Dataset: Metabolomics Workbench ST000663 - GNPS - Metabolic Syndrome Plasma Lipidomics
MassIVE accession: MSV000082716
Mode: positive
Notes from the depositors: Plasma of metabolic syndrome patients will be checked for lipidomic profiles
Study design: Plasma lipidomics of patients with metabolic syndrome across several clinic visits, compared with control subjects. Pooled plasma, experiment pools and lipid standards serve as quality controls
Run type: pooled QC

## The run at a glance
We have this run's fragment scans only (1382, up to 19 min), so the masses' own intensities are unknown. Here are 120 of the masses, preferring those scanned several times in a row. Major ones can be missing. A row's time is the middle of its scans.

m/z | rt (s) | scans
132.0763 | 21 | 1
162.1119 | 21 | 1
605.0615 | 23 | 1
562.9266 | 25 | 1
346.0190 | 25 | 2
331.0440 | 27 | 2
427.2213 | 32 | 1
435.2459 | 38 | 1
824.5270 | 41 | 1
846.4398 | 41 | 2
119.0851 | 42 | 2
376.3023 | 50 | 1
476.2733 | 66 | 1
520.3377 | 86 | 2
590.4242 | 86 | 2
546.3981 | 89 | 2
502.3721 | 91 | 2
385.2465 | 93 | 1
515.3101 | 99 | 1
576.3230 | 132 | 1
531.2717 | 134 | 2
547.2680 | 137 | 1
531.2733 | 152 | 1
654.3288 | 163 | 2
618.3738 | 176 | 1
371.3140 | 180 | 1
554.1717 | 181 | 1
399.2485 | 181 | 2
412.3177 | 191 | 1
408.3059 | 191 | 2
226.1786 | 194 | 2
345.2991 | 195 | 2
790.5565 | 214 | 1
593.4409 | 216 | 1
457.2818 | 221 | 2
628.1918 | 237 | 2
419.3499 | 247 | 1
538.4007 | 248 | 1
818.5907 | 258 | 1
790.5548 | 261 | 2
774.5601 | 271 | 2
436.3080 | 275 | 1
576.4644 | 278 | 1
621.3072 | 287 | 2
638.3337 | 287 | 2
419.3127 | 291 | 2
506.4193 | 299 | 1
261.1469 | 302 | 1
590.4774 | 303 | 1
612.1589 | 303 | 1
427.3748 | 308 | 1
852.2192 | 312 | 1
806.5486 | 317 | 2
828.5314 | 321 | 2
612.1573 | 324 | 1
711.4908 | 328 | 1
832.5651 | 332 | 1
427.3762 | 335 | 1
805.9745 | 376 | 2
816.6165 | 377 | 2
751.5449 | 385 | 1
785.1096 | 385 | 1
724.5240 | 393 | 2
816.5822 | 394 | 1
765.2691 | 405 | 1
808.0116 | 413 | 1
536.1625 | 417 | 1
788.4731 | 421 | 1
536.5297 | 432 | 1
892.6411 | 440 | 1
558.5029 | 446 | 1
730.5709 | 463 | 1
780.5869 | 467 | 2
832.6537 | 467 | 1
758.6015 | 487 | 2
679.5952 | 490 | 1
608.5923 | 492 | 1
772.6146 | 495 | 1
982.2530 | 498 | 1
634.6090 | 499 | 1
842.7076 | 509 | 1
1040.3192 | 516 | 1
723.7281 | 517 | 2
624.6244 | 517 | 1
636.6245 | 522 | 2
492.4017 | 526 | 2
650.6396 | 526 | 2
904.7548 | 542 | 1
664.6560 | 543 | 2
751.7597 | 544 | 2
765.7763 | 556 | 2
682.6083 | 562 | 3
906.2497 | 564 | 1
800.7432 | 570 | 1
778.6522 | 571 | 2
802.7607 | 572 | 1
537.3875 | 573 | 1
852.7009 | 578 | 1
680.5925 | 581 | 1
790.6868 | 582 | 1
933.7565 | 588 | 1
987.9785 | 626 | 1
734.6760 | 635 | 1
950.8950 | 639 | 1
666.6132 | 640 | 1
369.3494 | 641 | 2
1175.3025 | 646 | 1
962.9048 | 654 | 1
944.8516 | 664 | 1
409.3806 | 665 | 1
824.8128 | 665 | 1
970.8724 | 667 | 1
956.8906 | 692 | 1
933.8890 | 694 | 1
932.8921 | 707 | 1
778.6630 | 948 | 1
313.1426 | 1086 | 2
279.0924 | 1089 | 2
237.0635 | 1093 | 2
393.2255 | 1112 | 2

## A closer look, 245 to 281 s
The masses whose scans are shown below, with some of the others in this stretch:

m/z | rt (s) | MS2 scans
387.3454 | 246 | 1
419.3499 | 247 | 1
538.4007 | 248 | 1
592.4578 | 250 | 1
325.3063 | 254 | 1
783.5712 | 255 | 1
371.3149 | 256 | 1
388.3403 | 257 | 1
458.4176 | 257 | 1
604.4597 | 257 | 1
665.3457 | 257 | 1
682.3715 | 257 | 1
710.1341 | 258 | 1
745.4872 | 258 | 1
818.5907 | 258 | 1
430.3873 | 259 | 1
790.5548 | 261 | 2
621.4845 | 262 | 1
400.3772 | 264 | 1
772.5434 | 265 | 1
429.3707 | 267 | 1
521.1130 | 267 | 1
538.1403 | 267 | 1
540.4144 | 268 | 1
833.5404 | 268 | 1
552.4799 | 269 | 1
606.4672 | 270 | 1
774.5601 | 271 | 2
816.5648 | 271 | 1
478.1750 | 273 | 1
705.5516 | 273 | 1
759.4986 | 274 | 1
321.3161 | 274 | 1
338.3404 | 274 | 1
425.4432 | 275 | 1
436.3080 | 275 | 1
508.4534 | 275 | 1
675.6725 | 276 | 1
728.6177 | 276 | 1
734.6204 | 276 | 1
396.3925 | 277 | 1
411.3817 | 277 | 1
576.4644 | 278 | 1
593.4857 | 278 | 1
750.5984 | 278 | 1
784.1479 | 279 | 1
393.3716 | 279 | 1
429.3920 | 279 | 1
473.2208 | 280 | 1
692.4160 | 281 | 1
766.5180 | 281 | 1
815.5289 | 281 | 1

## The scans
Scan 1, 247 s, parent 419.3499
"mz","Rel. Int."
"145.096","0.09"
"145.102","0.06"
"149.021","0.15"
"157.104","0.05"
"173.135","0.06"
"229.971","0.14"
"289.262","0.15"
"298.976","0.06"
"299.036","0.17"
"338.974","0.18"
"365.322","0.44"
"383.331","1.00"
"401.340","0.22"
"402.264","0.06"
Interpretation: Losses from the precursor: H2O to 401.340, 2 H2O to 383.331, 3 H2O to 365.322. Tentatively cholestan-6-oxo-3,5-diol (LMST01010126), CC(C)CCCC(C)C1CCC2C3CC(=O)C4(O)CC(O)CCC4(C)C3CCC12C or a related isomer (C27H46O3, [M+H]+). Likely class: Steroids and steroid derivatives.
Structure candidates for C27H46O3 [M+H]+, most likely first: cholestan-6-oxo-3,5-diol (LMST01010126), CC(C)CCCC(C)C1CCC2C3CC(=O)C4(O)CC(O)CCC4(C)C3CCC12C, p=0.24 | CC(C)CCCC(C)C1CCC2C3C(O)C4OC45CC(O)CCC5(C)C3CCC12C, p=0.06 | not listed, p=0.70

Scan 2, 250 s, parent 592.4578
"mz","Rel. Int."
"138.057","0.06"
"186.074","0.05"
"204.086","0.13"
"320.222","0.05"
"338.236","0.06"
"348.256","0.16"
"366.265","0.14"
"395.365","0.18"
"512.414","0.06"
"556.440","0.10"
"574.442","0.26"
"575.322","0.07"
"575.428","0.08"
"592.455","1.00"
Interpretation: Losses from the precursor: 2 H2O to 556.440. Formula candidates: C35H62NO6+ 0.16.

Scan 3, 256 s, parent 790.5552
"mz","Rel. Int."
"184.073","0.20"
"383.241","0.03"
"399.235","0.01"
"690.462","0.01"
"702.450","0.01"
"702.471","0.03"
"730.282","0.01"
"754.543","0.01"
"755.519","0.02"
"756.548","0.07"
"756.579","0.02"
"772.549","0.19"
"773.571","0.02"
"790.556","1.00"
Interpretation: Losses from the precursor: H2O to 772.549. Best ion formula, uncertain: C42H81NO10P+.

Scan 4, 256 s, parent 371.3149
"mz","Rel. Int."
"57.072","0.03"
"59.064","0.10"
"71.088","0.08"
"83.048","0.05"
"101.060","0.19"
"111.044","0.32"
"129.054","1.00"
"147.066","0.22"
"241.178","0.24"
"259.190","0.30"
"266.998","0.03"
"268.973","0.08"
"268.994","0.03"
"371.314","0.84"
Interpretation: Ion formula C22H43O4+; adduct and structure open. Likely class: Fatty Acyls.

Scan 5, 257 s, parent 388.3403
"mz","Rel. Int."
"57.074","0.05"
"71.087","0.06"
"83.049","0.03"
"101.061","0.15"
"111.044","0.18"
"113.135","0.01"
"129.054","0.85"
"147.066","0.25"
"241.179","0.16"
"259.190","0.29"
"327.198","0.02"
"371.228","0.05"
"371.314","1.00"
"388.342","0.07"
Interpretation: Ion formula C22H46NO4+; adduct and structure open. Likely class: Fatty Acyls.

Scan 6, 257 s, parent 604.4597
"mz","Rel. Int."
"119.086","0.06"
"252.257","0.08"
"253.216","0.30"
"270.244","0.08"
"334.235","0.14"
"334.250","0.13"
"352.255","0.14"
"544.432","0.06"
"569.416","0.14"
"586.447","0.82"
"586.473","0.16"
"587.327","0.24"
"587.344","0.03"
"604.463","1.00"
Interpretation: Likely formula C33H65NO6S ([M+H]+, ion C33H66NO6S+). Likely class: Fatty Acyls.
Structure candidates for C33H65NO6S [M+H]+, most likely first: CCCCCCC=CCCC(O)C(=O)NC(CS(=O)(=O)O)C(O)CCCCCCCCCCCCCCCCCC, p=0.28 | CCCCCCCCC=CCCCCC(O)C(=O)NC(CS(=O)(=O)O)C(O)CCCCCCCCCCCCCC, p=0.17 | CCCCCCCCCCC=CCCCCCCCCC(O)C(=O)NC(CS(=O)(=O)O)C(O)CCCCCCCC, p=0.06 | CCCCCCCCCCCC=CCCCCCCCCC(O)C(=O)NC(CS(=O)(=O)O)C(O)CCCCCCC, p=0.03 | not listed, p=0.46

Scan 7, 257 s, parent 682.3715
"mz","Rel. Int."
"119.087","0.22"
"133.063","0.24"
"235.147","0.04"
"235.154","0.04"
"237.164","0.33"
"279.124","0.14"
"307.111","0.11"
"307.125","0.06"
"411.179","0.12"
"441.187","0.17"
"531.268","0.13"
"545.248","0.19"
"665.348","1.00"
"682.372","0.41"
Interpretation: Losses from the precursor: NH3 to 665.348.

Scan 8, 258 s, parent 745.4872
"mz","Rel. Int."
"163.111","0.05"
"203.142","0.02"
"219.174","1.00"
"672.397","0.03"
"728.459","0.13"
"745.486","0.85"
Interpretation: [M+NH4]+ of C44H61N3O6; best candidate, uncertain: CC(C)(C)c1cc(Cn2c(=O)n(Cc3cc(C(C)(C)C)c(O)c(C(C)(C)C)c3)c(=O)n(Cc3cc(C(C)(C)C)c(O)c(C(C)(C)C)c3)c2=O)ccc1O. Likely class: Benzene and substituted derivatives.
Structure candidates for C44H61N3O6 [M+NH4]+, most likely first: CC(C)(C)c1cc(Cn2c(=O)n(Cc3cc(C(C)(C)C)c(O)c(C(C)(C)C)c3)c(=O)n(Cc3cc(C(C)(C)C)c(O)c(C(C)(C)C)c3)c2=O)ccc1O, p=0.67 | not listed, p=0.33

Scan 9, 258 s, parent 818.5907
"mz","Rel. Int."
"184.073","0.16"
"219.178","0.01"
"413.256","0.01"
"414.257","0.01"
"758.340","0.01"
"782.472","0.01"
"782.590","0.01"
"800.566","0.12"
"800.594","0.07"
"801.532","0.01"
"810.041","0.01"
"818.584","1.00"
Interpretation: Best ion formula, uncertain: C44H85NO10P+. A better scan would help confirm this.

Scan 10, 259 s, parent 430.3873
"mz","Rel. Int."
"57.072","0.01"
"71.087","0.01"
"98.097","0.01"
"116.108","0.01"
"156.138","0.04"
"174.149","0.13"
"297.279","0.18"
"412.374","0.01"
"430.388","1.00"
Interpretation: Likely formula C25H51NO4 ([M+H]+, ion C25H52NO4+). Likely class: Fatty Acyls.
Structure candidates for C25H51NO4 [M+H]+, most likely first: CCCCCCCCCCCCCCCC(=O)OC(C)CN(CC(C)O)CC(C)O (in silico), p=0.17 | not listed, p=0.83

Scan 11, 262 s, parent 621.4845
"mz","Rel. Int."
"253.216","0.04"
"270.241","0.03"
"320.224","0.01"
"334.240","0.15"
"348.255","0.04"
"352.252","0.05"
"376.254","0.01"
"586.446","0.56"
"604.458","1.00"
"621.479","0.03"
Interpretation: Losses from the precursor: NH3 to 604.458. Tentatively CCCCCCCCC=CCCCCC(O)C(=O)NC(CS(=O)(=O)O)C(O)CCCCCCCCCCCCCC or a related isomer (C33H65NO6S, [M+NH4]+). Likely class: Fatty Acyls.

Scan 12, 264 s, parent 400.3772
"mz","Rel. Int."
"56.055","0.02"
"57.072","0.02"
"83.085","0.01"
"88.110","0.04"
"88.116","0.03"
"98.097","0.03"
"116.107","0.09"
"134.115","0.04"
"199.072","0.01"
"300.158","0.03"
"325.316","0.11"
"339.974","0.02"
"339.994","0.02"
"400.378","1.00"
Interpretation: Best ion formula, uncertain: C24H50NO3+. A better scan would help confirm this.

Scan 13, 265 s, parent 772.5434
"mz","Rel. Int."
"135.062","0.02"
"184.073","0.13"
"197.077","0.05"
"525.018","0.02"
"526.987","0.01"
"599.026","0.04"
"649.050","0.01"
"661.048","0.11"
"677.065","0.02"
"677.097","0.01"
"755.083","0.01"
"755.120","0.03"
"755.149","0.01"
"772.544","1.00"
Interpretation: Tentatively the lipid PC 34:3;O (C42H78NO9P, [M+H]+).

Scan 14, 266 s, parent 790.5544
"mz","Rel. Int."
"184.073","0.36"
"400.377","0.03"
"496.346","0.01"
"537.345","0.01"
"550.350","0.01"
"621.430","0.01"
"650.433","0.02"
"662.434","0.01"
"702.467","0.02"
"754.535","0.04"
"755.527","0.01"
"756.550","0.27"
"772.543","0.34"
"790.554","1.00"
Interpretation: Losses from the precursor: 2 H2O to 754.535. Best ion formula, uncertain: C42H81NO10P+.

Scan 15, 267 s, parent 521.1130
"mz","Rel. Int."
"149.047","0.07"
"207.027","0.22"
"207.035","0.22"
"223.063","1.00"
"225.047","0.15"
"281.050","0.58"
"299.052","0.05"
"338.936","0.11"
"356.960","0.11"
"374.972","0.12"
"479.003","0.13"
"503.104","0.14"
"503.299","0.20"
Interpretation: Likely siloxane background ion.

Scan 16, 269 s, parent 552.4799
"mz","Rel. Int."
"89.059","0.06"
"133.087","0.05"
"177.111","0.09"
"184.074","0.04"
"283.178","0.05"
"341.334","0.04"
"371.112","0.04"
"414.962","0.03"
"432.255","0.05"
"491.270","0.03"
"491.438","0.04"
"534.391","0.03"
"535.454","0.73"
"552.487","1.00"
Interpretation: Losses from the precursor: NH3 to 535.454. Tentatively CCCCCCCCCCCCCCCCCCOCCOCCOCCOCCOCCOCCO or a related isomer (C30H62O7, [M+NH4]+).

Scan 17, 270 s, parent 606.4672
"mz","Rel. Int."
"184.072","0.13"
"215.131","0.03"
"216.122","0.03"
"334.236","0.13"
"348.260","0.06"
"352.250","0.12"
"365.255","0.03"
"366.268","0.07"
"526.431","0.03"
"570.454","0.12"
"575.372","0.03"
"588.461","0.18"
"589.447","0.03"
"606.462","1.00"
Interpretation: Losses from the precursor: NH3 to 589.447, H2O to 588.461.

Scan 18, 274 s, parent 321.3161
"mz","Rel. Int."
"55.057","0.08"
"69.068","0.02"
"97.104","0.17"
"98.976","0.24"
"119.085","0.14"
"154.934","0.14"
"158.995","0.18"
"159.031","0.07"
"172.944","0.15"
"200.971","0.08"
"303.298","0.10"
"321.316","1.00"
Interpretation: Best ion formula, uncertain: C22H41O+. A better scan would help confirm this.

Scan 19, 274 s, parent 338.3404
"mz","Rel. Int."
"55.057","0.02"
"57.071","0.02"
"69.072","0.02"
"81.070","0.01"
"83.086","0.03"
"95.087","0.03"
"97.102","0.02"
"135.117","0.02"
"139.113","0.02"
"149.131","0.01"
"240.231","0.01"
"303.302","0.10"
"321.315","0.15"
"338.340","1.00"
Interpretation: Ion formula C22H44NO+; adduct and structure open. Likely class: Fatty Acyls.

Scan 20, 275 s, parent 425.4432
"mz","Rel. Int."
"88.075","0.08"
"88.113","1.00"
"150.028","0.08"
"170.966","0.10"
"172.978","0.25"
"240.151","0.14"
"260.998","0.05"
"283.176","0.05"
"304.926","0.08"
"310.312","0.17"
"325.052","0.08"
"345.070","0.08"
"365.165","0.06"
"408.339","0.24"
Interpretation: By mass alone: 88.113 C5H14N+, 88.075 C4H10NO+. Formula candidates: C27H57N2O+ 0.18.

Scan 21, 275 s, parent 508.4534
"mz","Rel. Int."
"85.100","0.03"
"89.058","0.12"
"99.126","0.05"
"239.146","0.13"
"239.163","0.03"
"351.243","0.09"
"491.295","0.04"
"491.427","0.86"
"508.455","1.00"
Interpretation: Losses from the precursor: NH3 to 491.427. Tentatively 2-[2-[2-[2-(2-octadecoxyethoxy)ethoxy]ethoxy]ethoxy]ethanol, CCCCCCCCCCCCCCCCCCOCCOCCOCCOCCOCCO or a related isomer (C28H58O6, [M+NH4]+). Likely class: Organooxygen compounds.

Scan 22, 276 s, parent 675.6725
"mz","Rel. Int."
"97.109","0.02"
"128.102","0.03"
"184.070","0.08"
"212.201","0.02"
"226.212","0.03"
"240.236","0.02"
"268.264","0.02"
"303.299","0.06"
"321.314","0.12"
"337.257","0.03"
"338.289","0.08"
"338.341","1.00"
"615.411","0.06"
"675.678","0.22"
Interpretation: Ion formula C44H87N2O2+; adduct and structure open. A better scan would help confirm this.

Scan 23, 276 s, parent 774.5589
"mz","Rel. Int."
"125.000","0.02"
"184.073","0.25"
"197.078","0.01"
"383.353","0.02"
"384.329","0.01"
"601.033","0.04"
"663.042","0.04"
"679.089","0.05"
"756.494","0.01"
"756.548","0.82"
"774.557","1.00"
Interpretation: Probably PC 34:2;O, C42H80NO9P, as [M+H]+.

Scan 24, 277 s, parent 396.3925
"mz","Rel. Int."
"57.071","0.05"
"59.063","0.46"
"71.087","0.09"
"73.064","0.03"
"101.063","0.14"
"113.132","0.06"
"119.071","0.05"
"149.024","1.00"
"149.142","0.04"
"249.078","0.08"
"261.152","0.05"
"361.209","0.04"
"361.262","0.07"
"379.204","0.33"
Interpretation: By mass alone: 113.132 C8H17+, 57.071 C4H9+.

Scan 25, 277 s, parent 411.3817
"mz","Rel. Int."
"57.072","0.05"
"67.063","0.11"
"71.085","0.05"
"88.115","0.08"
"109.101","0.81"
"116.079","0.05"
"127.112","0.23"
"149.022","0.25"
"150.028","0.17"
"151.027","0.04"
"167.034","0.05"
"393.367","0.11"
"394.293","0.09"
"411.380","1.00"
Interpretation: Best ion formula, uncertain: C26H51O3+. A better scan would help confirm this.

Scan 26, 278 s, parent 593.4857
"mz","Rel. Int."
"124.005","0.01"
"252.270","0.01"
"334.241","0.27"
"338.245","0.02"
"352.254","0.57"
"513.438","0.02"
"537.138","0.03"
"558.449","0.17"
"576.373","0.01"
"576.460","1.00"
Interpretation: Losses from the precursor: NH3 to 576.460, H2O + NH3 to 558.449.

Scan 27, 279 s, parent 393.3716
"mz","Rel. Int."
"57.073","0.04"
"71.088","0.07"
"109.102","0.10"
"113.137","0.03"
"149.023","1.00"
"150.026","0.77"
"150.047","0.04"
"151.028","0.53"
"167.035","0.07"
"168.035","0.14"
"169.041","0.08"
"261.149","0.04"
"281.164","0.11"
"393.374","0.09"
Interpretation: Best ion formula, uncertain: C26H49O2+. Another ion of the same compound would help confirm this. Much of the strong signal is not assigned to this ion.

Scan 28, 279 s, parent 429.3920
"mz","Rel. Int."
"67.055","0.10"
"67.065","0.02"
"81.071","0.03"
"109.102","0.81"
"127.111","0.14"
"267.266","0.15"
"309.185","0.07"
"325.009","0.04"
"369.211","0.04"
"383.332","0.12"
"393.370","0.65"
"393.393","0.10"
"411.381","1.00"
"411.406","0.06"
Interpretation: Likely formula C26H52O4 ([M+H]+, ion C26H53O4+). Likely class: Fatty Acyls.

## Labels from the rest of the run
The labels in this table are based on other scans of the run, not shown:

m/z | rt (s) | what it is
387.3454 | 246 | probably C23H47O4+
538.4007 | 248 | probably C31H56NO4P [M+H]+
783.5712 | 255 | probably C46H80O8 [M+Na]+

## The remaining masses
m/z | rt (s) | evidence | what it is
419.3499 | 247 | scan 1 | tentatively cholestan-6-oxo-3,5-diol (LMST01010126) or an isomer, C27H46O3 [M+H]+
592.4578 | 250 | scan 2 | unknown
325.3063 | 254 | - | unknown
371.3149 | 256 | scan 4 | C22H43O4+
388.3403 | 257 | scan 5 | C22H46NO4+
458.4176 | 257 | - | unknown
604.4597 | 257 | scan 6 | probably C33H65NO6S [M+H]+
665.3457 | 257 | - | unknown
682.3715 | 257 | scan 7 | unknown
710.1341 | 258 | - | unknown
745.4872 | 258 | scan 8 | tentatively CC(C)(C)c1cc(Cn2c(=O)n(Cc3cc(C(C)(C)C)c(O)c(C(C)(C)C)c3)c(=O)n(Cc3cc(C(C)(C)C)c(O)c(C(C)(C)C)c3)c2=O)ccc1O, C44H61N3O6 [M+NH4]+, usually a lab contaminant
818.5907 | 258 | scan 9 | tentatively C44H85NO10P+
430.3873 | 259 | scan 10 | probably C25H51NO4 [M+H]+
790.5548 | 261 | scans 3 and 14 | tentatively C42H81NO10P+
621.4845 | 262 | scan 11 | tentatively CCCCCCCCC=CCCCCC(O)C(=O)NC(CS(=O)(=O)O)C(O)CCCCCCCCCCCCCC or an isomer, C33H65NO6S [M+NH4]+
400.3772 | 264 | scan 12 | tentatively C24H50NO3+
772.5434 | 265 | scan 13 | tentatively PC 34:3;O, C42H78NO9P [M+H]+
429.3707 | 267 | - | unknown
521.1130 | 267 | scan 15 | probably a siloxane background ion
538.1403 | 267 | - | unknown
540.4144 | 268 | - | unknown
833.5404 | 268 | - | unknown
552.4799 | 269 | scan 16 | tentatively CCCCCCCCCCCCCCCCCCOCCOCCOCCOCCOCCOCCO or an isomer, C30H62O7 [M+NH4]+, usually a lab contaminant
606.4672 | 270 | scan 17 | unknown
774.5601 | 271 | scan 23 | likely PC 34:2;O, C42H80NO9P [M+H]+
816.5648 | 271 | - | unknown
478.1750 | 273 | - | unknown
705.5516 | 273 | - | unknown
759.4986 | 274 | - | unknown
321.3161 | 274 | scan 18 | tentatively C22H41O+
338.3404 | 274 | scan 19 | C22H44NO+
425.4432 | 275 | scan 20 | unknown
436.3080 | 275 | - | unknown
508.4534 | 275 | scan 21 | tentatively 2-[2-[2-[2-(2-octadecoxyethoxy)ethoxy]ethoxy]ethoxy]ethanol or an isomer, C28H58O6 [M+NH4]+, usually a lab contaminant
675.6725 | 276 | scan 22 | probably C44H87N2O2+
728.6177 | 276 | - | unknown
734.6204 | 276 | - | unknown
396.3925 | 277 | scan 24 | unknown
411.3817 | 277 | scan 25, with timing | probably [M+H-H2O]+ of the molecule that gives 429.3920 (C26H52O4)
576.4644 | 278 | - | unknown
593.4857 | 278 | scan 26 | unknown
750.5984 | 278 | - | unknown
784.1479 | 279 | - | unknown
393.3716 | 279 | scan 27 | tentatively C26H49O2+ (the spectrum may be mixed)
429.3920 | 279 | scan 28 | probably C26H52O4 [M+H]+
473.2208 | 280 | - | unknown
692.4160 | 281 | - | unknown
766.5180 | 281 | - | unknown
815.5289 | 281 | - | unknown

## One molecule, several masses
- At 279 s, 2 masses probably come from one molecule, C26H52O4: 429.3920 [M+H]+ and 411.3817 [M+H-H2O]+.